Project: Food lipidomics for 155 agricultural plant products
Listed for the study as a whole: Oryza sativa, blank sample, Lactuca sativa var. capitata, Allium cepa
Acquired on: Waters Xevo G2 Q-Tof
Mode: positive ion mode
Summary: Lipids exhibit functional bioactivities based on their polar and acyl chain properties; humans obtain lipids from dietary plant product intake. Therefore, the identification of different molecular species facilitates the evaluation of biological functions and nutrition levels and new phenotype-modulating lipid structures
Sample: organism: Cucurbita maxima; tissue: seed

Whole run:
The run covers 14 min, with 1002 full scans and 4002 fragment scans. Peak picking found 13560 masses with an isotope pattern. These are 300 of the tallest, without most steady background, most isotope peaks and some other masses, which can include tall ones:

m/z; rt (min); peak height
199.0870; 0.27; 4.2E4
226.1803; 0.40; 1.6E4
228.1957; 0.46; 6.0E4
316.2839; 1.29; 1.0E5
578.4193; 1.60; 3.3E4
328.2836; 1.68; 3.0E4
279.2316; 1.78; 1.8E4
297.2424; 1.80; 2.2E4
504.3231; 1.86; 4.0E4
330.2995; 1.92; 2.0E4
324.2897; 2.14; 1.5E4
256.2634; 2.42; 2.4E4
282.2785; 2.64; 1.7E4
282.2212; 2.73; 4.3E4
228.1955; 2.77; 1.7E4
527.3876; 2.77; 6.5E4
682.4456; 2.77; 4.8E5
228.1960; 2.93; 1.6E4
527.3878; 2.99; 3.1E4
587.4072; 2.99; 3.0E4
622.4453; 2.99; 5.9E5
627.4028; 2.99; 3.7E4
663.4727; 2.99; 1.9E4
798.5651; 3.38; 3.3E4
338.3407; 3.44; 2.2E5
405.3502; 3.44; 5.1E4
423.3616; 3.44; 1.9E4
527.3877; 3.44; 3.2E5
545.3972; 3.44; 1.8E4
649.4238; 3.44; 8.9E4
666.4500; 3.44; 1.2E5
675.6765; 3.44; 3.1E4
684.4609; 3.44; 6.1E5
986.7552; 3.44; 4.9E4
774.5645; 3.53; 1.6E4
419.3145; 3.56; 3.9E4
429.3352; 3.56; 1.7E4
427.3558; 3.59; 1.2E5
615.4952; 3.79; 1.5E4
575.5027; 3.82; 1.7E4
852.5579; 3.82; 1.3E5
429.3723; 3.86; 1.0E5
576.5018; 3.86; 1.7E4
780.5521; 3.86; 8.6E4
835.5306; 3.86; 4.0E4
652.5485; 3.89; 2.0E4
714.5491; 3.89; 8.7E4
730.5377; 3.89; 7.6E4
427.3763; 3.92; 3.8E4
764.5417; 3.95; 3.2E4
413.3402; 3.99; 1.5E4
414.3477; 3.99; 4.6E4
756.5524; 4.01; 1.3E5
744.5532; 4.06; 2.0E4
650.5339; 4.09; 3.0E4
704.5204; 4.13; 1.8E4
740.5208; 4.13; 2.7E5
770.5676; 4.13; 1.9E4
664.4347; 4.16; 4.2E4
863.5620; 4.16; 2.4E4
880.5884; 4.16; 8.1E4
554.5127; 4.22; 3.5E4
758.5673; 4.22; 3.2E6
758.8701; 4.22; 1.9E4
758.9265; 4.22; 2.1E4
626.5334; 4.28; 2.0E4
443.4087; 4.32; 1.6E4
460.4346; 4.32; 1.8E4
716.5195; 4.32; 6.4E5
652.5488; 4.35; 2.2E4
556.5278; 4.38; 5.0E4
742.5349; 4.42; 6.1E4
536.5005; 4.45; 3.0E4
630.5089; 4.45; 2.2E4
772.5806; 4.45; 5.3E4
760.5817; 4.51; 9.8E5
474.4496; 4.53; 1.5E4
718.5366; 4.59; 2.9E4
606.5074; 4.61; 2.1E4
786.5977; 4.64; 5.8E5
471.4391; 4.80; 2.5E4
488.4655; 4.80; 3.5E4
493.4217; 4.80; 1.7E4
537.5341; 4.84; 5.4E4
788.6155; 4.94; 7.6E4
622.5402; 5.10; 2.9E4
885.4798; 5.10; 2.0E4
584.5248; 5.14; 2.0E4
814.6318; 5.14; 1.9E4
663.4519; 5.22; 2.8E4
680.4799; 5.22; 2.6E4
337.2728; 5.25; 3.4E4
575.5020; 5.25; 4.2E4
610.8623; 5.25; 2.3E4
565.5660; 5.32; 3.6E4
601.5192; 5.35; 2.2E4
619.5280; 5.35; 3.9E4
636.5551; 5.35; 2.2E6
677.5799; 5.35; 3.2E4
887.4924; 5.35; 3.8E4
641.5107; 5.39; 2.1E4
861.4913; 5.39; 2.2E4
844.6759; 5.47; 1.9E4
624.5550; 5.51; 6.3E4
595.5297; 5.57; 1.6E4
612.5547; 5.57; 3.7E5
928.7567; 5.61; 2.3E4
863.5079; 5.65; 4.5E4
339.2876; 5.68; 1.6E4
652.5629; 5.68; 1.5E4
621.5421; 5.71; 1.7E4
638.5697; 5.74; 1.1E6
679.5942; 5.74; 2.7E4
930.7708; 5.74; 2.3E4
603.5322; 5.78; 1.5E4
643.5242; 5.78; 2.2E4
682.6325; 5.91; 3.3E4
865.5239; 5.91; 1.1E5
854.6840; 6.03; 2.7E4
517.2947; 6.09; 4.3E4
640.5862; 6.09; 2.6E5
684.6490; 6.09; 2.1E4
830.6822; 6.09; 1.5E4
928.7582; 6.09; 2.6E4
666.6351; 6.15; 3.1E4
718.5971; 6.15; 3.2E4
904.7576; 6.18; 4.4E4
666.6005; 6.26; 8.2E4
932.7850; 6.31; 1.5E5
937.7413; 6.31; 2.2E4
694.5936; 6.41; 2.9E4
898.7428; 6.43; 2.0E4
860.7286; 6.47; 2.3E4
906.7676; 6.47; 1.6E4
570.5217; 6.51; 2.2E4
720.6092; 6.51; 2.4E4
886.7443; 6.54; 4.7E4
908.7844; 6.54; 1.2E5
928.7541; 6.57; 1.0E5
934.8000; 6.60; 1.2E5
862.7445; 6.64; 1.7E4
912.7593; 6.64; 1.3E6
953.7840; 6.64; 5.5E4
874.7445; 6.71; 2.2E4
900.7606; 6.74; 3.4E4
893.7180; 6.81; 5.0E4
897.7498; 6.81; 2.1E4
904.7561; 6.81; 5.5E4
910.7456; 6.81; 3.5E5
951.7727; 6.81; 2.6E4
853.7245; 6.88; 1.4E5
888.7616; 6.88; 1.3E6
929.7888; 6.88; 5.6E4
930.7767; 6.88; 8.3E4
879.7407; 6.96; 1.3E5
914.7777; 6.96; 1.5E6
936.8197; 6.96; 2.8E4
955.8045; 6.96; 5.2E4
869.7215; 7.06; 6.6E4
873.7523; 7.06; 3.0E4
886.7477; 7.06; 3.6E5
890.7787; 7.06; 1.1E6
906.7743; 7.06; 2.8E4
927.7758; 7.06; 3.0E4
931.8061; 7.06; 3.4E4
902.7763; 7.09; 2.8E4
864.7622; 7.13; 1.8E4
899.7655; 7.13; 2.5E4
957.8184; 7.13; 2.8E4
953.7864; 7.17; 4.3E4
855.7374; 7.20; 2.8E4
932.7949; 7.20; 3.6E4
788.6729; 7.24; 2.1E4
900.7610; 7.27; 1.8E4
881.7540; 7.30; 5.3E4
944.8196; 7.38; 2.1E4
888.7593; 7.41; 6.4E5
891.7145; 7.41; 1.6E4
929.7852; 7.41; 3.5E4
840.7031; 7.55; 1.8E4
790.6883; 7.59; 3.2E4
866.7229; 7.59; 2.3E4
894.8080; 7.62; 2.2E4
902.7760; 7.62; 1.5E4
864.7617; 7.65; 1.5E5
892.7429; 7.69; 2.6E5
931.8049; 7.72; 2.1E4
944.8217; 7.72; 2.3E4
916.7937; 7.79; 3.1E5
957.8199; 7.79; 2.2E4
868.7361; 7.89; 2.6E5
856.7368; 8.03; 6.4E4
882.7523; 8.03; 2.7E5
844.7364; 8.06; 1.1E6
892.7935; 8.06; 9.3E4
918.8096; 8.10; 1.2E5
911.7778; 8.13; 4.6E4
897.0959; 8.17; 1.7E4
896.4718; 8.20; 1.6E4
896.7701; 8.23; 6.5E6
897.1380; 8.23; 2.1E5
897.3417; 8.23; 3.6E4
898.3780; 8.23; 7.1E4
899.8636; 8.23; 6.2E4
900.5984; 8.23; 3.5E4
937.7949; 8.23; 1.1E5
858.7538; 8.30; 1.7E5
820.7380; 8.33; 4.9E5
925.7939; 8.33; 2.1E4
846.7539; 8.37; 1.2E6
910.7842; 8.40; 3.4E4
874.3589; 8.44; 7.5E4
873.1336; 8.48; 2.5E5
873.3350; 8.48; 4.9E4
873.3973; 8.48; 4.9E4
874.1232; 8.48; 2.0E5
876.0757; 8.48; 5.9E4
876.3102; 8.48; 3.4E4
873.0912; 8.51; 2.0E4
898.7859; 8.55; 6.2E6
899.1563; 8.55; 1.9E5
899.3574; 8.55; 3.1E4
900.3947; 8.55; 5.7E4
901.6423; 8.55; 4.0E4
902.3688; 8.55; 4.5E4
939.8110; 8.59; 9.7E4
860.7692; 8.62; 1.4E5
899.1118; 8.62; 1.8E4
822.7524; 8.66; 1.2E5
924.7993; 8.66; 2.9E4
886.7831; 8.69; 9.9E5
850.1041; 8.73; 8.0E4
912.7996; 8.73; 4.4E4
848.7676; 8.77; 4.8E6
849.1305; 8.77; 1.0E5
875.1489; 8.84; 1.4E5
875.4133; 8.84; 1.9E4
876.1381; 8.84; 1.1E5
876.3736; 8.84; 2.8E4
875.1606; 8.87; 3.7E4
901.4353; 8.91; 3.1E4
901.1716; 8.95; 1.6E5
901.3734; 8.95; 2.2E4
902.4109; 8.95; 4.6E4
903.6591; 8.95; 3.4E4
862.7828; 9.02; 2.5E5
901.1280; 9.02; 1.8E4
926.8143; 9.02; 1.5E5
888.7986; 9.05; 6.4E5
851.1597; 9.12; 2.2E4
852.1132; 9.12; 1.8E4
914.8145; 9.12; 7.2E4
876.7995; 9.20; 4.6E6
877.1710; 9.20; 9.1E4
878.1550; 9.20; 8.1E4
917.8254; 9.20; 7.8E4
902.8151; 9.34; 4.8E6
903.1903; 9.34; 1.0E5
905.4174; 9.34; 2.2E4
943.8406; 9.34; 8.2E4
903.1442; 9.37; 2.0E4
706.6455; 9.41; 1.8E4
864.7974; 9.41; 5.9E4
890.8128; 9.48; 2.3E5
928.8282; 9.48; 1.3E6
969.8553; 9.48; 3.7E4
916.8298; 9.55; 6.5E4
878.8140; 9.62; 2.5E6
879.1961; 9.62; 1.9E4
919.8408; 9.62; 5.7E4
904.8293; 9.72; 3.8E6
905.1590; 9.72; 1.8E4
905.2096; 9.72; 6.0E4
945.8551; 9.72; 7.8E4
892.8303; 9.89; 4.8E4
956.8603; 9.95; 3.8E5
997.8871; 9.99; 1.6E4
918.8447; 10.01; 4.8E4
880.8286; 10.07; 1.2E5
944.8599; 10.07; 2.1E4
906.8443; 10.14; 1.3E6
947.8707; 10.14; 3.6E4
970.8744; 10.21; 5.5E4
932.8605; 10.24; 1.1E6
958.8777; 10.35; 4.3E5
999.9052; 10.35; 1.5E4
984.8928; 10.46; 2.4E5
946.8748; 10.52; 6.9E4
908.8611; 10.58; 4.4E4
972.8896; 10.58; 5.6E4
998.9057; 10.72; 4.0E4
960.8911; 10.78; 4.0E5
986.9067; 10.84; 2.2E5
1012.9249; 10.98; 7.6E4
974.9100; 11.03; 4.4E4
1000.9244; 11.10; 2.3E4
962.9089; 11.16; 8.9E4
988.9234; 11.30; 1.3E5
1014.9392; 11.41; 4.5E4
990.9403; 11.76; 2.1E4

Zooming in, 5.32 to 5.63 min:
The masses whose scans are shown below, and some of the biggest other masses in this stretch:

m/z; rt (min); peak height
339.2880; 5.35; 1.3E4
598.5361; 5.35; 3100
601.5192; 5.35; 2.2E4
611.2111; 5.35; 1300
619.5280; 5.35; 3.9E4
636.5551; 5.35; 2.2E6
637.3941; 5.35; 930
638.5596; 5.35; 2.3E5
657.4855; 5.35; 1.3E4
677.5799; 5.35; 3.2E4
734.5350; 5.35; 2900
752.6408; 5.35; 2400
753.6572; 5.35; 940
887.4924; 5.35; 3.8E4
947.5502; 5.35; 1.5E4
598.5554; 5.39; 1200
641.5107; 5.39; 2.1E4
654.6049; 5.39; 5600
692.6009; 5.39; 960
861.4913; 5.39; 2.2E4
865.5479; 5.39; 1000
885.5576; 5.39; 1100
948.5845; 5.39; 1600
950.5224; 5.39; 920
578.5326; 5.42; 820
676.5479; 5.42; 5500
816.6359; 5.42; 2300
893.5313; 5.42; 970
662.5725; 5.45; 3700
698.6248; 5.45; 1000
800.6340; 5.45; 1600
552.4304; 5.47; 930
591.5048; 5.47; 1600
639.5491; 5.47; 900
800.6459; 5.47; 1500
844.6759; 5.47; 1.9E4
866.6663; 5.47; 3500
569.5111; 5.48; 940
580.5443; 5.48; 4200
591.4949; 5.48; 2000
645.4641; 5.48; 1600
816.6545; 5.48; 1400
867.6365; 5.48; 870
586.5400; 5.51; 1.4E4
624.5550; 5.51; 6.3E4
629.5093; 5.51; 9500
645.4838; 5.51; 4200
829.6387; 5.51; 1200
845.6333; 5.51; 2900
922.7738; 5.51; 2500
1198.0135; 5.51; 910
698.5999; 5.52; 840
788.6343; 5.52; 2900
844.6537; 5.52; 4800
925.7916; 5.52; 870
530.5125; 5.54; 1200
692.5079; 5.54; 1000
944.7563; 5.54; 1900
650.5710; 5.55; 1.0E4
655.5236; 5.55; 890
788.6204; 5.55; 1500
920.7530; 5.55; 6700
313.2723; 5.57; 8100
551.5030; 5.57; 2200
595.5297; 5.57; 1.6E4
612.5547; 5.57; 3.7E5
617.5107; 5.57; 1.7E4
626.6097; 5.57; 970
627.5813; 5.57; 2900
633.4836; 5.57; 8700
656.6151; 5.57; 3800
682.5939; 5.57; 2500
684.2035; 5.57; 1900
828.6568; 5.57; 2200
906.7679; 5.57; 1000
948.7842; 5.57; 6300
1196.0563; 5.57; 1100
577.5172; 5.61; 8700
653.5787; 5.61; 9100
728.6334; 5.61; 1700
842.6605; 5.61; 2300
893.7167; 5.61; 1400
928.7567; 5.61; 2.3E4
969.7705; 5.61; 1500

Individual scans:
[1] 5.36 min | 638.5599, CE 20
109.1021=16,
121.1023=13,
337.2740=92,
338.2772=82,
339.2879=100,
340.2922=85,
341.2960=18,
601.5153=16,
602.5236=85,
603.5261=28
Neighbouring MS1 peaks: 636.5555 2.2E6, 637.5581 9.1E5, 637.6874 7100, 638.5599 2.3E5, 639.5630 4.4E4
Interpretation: Ion formula C39H74NO5+; adduct and structure open. The selected precursor is its M+2 isotope peak. (p = 0.94)

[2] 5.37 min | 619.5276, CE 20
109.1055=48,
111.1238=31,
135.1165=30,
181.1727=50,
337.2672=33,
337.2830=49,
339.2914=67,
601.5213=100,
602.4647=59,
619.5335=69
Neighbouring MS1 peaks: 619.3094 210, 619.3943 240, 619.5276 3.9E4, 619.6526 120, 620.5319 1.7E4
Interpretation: Tentative composition C39H71O5+.

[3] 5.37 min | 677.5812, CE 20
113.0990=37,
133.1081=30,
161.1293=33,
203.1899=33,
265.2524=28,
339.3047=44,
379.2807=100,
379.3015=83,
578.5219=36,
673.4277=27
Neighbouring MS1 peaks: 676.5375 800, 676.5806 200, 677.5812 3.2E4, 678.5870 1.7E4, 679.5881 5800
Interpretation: Ion formula C41H77N2O5+; adduct and structure open. This ion alone may not settle the call.

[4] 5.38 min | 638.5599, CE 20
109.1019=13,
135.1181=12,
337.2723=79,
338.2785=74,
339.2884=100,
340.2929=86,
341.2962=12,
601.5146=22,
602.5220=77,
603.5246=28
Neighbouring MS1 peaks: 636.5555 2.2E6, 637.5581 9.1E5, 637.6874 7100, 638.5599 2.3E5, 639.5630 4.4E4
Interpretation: Ion formula C39H74NO5+; adduct and structure open. The selected precursor is its M+2 isotope peak.

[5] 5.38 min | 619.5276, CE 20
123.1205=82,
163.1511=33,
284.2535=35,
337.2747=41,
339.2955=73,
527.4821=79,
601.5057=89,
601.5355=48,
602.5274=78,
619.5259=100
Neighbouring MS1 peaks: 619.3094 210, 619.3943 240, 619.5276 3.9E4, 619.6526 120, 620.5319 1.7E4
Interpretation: Tentative composition C39H71O5+. Much of the strong signal is not assigned to this ion.

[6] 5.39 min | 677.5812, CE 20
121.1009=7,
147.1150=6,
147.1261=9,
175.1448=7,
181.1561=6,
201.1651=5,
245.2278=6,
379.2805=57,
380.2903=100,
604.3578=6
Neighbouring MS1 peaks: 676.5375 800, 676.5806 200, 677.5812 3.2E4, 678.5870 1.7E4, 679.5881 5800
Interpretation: Tentative composition C41H77N2O5+. This ion alone may not settle the call. (p = 0.81).
Peak formulas, by exact mass:
m/z 121.1009 C9H13+
m/z 175.1448 C8H19N2O2+
m/z 201.1651 C15H21+
m/z 245.2278 C18H29+
m/z 380.2903 C23H40O4+•

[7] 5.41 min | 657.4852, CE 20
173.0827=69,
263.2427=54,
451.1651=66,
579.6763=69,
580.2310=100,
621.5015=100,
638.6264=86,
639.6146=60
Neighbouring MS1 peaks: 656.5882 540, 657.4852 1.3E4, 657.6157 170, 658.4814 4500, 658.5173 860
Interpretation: Elutes with scan 2, and together they fit one molecule, C39H70O5, as [M+H]+ there and [M+K]+ here. So this ion is probably C39H70KO5+.

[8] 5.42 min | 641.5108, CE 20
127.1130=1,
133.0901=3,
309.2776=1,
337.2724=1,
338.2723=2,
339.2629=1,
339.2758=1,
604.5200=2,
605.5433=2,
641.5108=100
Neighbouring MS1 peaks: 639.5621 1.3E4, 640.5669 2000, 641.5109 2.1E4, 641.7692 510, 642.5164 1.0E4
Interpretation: Appears at about the same time as scan 2, and together they fit one molecule, C39H70O5, as [M+H]+ there and [M+Na]+ here. The ion is then C39H70NaO5+.

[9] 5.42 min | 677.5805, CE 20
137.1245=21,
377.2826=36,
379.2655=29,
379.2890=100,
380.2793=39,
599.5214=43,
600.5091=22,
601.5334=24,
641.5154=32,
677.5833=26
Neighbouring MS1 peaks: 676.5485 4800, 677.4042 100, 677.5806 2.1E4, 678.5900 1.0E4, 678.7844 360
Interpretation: Ion formula C41H77N2O5+; adduct and structure open. This ion alone may not settle the call.

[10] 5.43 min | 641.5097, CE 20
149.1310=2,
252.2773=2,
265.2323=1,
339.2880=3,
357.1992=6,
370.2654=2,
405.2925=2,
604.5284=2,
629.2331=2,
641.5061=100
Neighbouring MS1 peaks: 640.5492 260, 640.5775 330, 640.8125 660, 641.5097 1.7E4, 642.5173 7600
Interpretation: Elutes with scan 2, and together they fit one molecule, C39H70O5, as [M+H]+ there and [M+Na]+ here. That would make the ion C39H70NaO5+.

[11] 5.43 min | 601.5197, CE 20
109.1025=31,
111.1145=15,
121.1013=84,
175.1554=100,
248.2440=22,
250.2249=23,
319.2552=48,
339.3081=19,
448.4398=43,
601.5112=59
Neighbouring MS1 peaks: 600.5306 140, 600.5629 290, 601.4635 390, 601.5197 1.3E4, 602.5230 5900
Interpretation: Comes out with scan 2, whose fragments include this mass, so it may be a piece formed before the scan. From this scan alone: By mass alone: 121.1013 C9H13+.

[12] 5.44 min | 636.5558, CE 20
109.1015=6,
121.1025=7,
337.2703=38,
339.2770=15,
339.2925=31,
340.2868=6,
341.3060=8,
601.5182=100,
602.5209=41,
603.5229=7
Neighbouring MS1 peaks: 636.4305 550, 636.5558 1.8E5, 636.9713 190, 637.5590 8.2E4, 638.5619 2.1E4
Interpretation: Ion formula C39H74NO5+; adduct and structure open. (p = 1.00).
Peak formulas, by exact mass:
m/z 109.1015 C8H13+
m/z 339.2925 C24H37N+•
m/z 340.2868 C20H38NO3+
m/z 341.3060 C21H41O3+
m/z 601.5182 C39H69O4+

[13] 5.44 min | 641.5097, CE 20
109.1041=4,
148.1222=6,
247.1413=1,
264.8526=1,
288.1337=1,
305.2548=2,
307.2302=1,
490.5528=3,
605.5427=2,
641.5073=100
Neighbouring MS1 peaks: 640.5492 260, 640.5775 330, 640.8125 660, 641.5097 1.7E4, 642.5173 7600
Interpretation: Appears at about the same time as scan 2, and together they fit one molecule, C39H70O5, as [M+H]+ there and [M+Na]+ here. That would make the ion C39H70NaO5+.

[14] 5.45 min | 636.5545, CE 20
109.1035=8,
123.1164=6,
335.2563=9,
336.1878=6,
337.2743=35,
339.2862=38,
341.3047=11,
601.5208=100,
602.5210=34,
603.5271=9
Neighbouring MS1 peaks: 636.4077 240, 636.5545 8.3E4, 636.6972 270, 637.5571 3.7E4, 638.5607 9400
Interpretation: Lipid: DG 18:1_18:2 (C39H70O5, [M+NH4]+).
Peak formulas, by exact mass:
m/z 123.1164 C9H15+
m/z 335.2563 C21H35O3+
m/z 337.2743 C21H37O3+
m/z 341.3047 C21H41O3+
m/z 601.5208 C39H69O4+

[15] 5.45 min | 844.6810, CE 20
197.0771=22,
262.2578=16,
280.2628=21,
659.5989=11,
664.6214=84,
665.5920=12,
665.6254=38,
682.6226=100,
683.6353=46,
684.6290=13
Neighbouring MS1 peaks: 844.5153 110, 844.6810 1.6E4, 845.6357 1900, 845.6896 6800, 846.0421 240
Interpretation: Likely formula C48H93NO10 ([M+H]+, ion C48H94NO10+). (p = 0.93). Class: Sphingolipids.
Peak formulas, by exact mass:
m/z 280.2628 C18H34NO+
m/z 664.6214 C42H82NO4+
m/z 682.6226 C46H82O3+•
m/z 683.6353 C46H83O3+

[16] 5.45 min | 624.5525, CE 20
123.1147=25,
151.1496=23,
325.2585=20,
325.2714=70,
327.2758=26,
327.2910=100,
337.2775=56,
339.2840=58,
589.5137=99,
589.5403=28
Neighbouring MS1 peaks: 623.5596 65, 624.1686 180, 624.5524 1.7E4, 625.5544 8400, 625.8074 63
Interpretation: Ion formula C38H74NO5+; adduct and structure open.

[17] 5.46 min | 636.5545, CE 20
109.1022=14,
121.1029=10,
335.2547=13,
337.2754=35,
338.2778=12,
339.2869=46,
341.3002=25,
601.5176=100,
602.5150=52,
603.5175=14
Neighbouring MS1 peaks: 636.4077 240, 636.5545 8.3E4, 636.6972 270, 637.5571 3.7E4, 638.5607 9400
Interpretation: Ion formula C39H74NO5+; adduct and structure open. (p = 1.00).
Peak formulas, by exact mass:
m/z 109.1022 C8H13+
m/z 337.2754 C21H37O3+
m/z 339.2869 C21H39O3+
m/z 601.5176 C39H69O4+
m/z 602.5150 C38H68NO4+

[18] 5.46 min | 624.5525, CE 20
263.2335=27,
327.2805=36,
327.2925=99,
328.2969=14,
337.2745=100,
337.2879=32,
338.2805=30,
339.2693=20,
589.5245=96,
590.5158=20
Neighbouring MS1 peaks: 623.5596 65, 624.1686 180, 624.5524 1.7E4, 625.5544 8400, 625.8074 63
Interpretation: Ion formula C38H74NO5+; adduct and structure open. (p = 0.98).
Peak formulas, by exact mass:
m/z 327.2925 C23H37N+•
m/z 337.2745 C21H37O3+
m/z 337.2879 C25H37+
m/z 339.2693 C24H35O+
m/z 590.5158 C37H68NO4+

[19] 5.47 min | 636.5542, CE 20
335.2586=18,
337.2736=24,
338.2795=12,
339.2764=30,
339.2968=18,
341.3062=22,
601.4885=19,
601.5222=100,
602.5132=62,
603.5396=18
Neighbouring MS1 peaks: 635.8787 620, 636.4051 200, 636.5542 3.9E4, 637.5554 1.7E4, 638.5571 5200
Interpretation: Ion formula C39H74NO5+; adduct and structure open. (p = 0.97).
Peak formulas, by exact mass:
m/z 335.2586 C21H35O3+
m/z 337.2736 C21H37O3+
m/z 341.3062 C21H41O3+
m/z 601.5222 C39H69O4+
m/z 602.5132 C38H68NO4+

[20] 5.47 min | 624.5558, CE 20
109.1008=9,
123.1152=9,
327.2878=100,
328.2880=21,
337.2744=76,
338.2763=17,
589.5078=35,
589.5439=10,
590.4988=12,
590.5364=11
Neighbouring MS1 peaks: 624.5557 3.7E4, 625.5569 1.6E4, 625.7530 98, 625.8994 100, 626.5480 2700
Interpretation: Likely formula C38H70O5 ([M+NH4]+, ion C38H74NO5+). (p = 1.00).
Peak formulas, by exact mass:
m/z 109.1008 C8H13+
m/z 327.2878 C20H39O3+
m/z 337.2744 C21H37O3+
m/z 589.5439 C38H71NO3+•

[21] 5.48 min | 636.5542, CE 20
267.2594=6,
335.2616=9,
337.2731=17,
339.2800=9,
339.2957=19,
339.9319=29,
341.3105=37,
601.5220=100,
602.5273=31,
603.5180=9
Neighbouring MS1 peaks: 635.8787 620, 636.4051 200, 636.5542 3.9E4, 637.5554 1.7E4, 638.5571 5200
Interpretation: Likely formula C39H70O5 ([M+NH4]+, ion C39H74NO5+). (p = 0.94).
Peak formulas, by exact mass:
m/z 337.2731 C21H37O3+
m/z 601.5220 C39H69O4+

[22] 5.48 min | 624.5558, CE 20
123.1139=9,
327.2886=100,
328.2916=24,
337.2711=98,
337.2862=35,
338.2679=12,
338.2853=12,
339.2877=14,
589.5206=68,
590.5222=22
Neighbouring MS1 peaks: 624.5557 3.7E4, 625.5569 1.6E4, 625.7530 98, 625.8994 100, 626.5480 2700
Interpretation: The fragments point to diacylglycerol: DG 17:0_18:2, C38H70O5, [M+NH4]+.
Peak formulas, by exact mass:
m/z 327.2886 C20H39O3+
m/z 338.2679 C20H36NO3+
m/z 338.2853 C24H36N+
m/z 339.2877 C21H39O3+
m/z 589.5206 C38H69O4+

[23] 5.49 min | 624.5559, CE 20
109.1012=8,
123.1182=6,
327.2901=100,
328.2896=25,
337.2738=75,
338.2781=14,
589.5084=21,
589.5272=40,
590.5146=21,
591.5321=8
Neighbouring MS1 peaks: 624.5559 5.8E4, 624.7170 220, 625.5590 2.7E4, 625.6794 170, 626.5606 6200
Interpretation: Ion formula C38H74NO5+; adduct and structure open. (p = 1.00).
Peak formulas, by exact mass:
m/z 109.1012 C8H13+
m/z 327.2901 C20H39O3+
m/z 337.2738 C21H37O3+
m/z 590.5146 C37H68NO4+

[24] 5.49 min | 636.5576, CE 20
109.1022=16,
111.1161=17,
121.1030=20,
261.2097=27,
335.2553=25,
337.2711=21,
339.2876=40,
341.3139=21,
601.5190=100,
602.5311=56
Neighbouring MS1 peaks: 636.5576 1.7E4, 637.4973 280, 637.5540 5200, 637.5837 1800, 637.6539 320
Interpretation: Tentative composition C39H74NO5+. (p = 0.74).
Peak formulas, by exact mass:
m/z 109.1022 C8H13+
m/z 111.1161 C8H15+
m/z 261.2097 C17H27NO+•
m/z 339.2876 C21H39O3+
m/z 601.5190 C39H69O4+
m/z 602.5311 C39H70O4+•

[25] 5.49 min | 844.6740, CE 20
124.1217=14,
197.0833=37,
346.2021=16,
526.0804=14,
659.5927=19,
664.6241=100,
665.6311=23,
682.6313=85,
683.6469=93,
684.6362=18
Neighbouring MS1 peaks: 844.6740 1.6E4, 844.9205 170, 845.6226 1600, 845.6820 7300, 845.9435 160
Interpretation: Tentative composition C48H95NO8P+. The call may need more than this one scan. (p = 0.71).
Peak formulas, by exact mass:
m/z 197.0833 C13H11NO+•
m/z 346.2021 C20H28NO4+
m/z 659.5927 C43H79O4+
m/z 664.6241 C42H82NO4+
m/z 683.6469 C43H88O3P+

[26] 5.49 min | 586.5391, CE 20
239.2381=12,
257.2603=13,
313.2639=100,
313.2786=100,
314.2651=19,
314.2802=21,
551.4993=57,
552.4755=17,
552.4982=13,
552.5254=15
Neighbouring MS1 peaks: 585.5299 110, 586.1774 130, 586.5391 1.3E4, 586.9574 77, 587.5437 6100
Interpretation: Ion formula C35H72NO5+; adduct and structure open. (p = 1.00).
Peak formulas, by exact mass:
m/z 239.2381 C16H31O+
m/z 313.2786 C22H35N+•
m/z 551.4993 C35H67O4+
m/z 552.4982 C34H66NO4+

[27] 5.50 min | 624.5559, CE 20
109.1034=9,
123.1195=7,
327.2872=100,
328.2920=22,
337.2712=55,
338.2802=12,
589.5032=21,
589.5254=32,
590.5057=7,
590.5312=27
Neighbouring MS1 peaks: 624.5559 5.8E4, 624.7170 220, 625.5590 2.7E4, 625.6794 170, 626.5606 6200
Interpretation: Ion formula C38H74NO5+; adduct and structure open. (p = 1.00).
Peak formulas, by exact mass:
m/z 327.2872 C20H39O3+
m/z 337.2712 C21H37O3+
m/z 590.5312 C38H70O4+•

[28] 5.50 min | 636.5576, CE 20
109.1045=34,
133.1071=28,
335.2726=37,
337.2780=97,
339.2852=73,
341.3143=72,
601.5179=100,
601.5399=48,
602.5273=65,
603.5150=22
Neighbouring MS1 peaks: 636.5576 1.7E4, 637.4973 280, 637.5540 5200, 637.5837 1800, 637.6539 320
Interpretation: Tentative composition C39H74NO5+. (p = 0.74). Class: Glycerolipids.
Peak formulas, by exact mass:
m/z 335.2726 C25H35+
m/z 337.2780 C24H35N+•
m/z 601.5179 C39H69O4+
m/z 601.5399 C39H71NO3+•
m/z 602.5273 C39H70O4+•

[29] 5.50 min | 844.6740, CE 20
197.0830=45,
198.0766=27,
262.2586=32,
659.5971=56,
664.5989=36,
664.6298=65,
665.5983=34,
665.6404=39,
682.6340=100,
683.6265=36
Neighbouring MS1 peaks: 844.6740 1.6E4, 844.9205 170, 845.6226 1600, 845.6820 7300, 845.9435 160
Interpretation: No confident match or formula.

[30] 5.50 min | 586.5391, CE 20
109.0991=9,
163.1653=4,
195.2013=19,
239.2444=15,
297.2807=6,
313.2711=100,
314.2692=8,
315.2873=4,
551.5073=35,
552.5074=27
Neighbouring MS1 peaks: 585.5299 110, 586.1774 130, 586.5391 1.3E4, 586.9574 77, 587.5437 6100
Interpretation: diacylglycerol; DG 16:0_16:0; C35H68O5; [M+NH4]+.
Peak formulas, by exact mass:
m/z 297.2807 C19H37O2+
m/z 314.2692 C18H36NO3+
m/z 315.2873 C19H39O3+
m/z 551.5073 C35H67O4+

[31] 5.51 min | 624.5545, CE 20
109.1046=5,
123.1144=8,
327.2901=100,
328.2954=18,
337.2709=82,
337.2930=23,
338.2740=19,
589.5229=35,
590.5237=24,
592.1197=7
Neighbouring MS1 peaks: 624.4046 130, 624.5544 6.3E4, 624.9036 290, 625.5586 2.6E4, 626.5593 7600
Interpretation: DG 17:0_18:2, C38H70O5, [M+NH4]+; diacylglycerol by its class-specific fragments.
Peak formulas, by exact mass:
m/z 327.2901 C20H39O3+
m/z 589.5229 C38H69O4+
m/z 590.5237 C38H70O4+•

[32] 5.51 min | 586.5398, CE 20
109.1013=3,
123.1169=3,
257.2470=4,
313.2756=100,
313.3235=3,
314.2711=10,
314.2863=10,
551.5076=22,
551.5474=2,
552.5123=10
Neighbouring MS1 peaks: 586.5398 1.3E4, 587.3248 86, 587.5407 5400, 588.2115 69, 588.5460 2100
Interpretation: Level 3: DG 16:0_16:0 | C35H68O5 | [M+NH4]+.
Peak formulas, by exact mass:
m/z 313.2756 C19H37O3+
m/z 314.2711 C18H36NO3+
m/z 314.2863 C22H36N+
m/z 551.5076 C35H67O4+

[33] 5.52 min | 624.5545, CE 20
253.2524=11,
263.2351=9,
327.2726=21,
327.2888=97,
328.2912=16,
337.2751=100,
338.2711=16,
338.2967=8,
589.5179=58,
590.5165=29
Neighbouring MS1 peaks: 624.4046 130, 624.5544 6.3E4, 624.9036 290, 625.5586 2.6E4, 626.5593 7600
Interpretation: Ion formula C38H74NO5+; adduct and structure open. (p = 1.00).
Peak formulas, by exact mass:
m/z 253.2524 C17H33O+
m/z 263.2351 C18H31O+
m/z 327.2888 C20H39O3+
m/z 337.2751 C21H37O3+
m/z 338.2711 C20H36NO3+
m/z 589.5179 C38H69O4+
m/z 590.5165 C37H68NO4+

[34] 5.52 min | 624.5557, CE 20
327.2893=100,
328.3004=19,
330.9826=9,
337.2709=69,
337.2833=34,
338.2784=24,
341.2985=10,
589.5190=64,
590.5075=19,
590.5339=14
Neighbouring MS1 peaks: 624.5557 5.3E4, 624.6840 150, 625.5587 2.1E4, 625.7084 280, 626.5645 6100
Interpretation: DG 17:0_18:2, C38H70O5, [M+NH4]+; diacylglycerol by its class-specific fragments.
Peak formulas, by exact mass:
m/z 327.2893 C20H39O3+
m/z 328.3004 C23H38N+
m/z 589.5190 C38H69O4+

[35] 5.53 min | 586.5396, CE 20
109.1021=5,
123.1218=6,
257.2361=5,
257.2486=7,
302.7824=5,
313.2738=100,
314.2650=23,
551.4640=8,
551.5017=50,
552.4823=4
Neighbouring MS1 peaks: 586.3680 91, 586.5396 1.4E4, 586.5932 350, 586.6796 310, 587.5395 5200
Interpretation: Lipid: DG 16:0_16:0 (C35H68O5, [M+NH4]+).
Peak formulas, by exact mass:
m/z 109.1021 C8H13+
m/z 257.2486 C16H33O2+
m/z 313.2738 C19H37O3+
m/z 551.5017 C35H67O4+

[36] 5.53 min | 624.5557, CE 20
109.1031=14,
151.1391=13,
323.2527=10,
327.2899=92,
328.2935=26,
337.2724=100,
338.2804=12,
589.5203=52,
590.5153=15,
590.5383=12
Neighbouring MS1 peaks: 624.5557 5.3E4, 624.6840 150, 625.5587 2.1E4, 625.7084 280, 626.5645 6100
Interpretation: [M+NH4]+ of DG 17:0_18:2, C38H70O5 (rule-based lipid annotation).
Peak formulas, by exact mass:
m/z 327.2899 C20H39O3+
m/z 337.2724 C21H37O3+
m/z 589.5203 C38H69O4+
m/z 590.5153 C37H68NO4+

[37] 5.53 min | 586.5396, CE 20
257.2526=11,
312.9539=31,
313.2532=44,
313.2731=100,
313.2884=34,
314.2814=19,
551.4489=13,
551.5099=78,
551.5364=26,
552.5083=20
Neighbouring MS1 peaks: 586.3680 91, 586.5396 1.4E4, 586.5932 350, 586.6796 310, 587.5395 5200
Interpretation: Tentative composition C35H72NO5+.
Peak formulas, by exact mass:
m/z 313.2532 C22H33O+
m/z 313.2731 C19H37O3+
m/z 313.2884 C23H37+

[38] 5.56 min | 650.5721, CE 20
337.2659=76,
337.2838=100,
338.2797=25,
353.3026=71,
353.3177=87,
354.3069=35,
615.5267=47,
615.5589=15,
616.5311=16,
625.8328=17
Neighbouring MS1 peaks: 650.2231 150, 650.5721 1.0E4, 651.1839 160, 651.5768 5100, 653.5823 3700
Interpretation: Tentative composition C40H76NO5+.

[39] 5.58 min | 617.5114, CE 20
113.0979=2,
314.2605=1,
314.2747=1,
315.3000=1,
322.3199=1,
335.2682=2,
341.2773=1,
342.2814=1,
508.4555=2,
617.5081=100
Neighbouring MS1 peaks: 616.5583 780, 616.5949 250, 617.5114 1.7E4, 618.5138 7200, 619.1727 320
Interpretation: Ion formula C37H70NaO5+; adduct and structure open. This ion alone may not settle the call.

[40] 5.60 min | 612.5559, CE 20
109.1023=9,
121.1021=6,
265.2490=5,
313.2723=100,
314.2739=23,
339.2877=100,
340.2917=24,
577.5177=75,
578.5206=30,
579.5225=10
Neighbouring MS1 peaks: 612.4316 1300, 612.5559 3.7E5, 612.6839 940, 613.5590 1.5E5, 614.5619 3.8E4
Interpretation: Elutes with scan 39, and together they fit one molecule, C37H70O5, as [M+Na]+ there and [M+NH4]+ here. diacylglycerol; DG 16:0_18:1; C37H70O5; [M+NH4]+.
Peak formulas, by exact mass:
m/z 109.1023 C8H13+
m/z 121.1021 C9H13+
m/z 313.2723 C19H37O3+
m/z 339.2877 C21H39O3+
m/z 577.5177 C37H69O4+

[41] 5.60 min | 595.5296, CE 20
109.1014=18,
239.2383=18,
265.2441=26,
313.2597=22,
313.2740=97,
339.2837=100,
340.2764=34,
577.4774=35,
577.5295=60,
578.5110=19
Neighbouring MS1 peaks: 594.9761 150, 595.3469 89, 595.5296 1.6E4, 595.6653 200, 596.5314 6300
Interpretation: Comes out with scan 39, and the two masses fit one molecule, C37H70O5, as [M+Na]+ there and [M+H]+ here. The ion is then C37H71O5+.

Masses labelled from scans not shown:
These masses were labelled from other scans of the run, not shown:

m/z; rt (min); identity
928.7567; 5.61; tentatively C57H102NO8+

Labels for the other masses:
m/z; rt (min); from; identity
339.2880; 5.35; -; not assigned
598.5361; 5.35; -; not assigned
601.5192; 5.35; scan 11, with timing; probably an in-source fragment of the molecule that gives 636.5551 (DG 18:1_18:2)
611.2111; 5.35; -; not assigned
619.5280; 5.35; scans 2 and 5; tentatively C39H71O5+
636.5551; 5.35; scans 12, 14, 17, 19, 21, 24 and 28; DG 18:1_18:2, C39H70O5 [M+NH4]+
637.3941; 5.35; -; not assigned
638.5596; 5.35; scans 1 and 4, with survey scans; probably an isotope peak of 636.5551
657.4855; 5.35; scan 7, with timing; probably [M+K]+ of the molecule that gives 636.5551 (DG 18:1_18:2)
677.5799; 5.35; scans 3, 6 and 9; probably C41H77N2O5+
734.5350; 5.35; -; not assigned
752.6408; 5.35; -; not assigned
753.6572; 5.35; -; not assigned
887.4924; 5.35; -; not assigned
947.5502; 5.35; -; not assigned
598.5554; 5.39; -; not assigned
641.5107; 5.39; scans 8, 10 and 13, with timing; probably [M+Na]+ of the molecule that gives 636.5551 (DG 18:1_18:2)
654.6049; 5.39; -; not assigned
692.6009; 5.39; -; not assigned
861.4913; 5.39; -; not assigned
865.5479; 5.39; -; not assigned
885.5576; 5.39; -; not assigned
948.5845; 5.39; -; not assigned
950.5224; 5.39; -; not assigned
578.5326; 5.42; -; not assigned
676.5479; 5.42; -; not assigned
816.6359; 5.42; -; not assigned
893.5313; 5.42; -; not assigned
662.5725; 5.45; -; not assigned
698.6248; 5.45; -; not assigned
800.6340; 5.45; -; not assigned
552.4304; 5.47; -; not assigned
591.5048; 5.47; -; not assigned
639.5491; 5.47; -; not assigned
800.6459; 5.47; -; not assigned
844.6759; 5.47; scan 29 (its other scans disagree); not assigned
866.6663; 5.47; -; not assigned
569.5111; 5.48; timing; probably [M+H]+ of the molecule that gives 586.5400 (DG 16:0_16:0)
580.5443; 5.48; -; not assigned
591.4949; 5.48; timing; probably [M+Na]+ of the molecule that gives 586.5400 (DG 16:0_16:0)
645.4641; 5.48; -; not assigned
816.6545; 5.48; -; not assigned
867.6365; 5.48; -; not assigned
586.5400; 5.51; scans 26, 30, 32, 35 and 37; DG 16:0_16:0, C35H68O5 [M+NH4]+
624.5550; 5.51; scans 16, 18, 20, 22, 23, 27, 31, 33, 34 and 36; DG 17:0_18:2, C38H70O5 [M+NH4]+
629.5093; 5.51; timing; probably [M+Na]+ of the molecule that gives 624.5550 (DG 17:0_18:2)
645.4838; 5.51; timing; probably [M+K]+ of the molecule that gives 624.5550 (DG 17:0_18:2)
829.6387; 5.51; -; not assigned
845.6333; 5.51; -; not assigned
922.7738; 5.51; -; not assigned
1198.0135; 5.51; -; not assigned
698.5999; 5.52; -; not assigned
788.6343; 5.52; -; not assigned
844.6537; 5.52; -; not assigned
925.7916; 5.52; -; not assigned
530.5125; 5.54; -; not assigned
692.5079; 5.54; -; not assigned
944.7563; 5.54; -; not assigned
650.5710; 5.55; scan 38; tentatively C40H76NO5+
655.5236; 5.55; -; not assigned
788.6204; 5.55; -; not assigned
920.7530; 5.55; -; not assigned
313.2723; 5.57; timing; probably an in-source fragment of the molecule that gives 612.5547 (DG 16:0_18:1)
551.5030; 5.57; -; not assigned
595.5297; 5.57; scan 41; probably C37H71O5+ (the spectrum may be mixed)
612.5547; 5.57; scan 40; DG 16:0_18:1, C37H70O5 [M+NH4]+
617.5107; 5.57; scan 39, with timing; probably [M+Na]+ of the molecule that gives 612.5547 (DG 16:0_18:1)
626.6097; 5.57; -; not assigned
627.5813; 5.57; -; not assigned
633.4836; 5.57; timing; probably [M+K]+ of the molecule that gives 612.5547 (DG 16:0_18:1)
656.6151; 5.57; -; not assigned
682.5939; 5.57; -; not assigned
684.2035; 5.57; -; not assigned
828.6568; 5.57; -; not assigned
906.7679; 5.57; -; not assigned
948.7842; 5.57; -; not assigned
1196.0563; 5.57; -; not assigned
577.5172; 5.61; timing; probably [M+H-H2O]+ of the molecule that gives 612.5547 (DG 16:0_18:1)
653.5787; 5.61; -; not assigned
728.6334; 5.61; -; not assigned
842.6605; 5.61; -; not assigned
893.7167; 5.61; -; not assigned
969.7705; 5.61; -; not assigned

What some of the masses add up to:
- At 5.35 min, 4 masses probably come from one molecule, DG 18:1_18:2 (C39H70O5): 636.5551 [M+NH4]+, 641.5107 [M+Na]+, 657.4855 [M+K]+ and 601.5192 fragment.
- At 5.51 min, 3 masses probably come from one molecule, DG 17:0_18:2 (C38H70O5): 624.5550 [M+NH4]+, 629.5093 [M+Na]+ and 645.4838 [M+K]+.
- At 5.51 min, 3 masses probably come from one molecule, DG 16:0_16:0 (C35H68O5): 586.5400 [M+NH4]+, 569.5111 [M+H]+ and 591.4949 [M+Na]+.
- At 5.57 min, 5 masses probably come from one molecule, DG 16:0_18:1 (C37H70O5): 612.5547 [M+NH4]+, 617.5107 [M+Na]+, 633.4836 [M+K]+, 577.5172 [M+H-H2O]+ and 313.2723 fragment.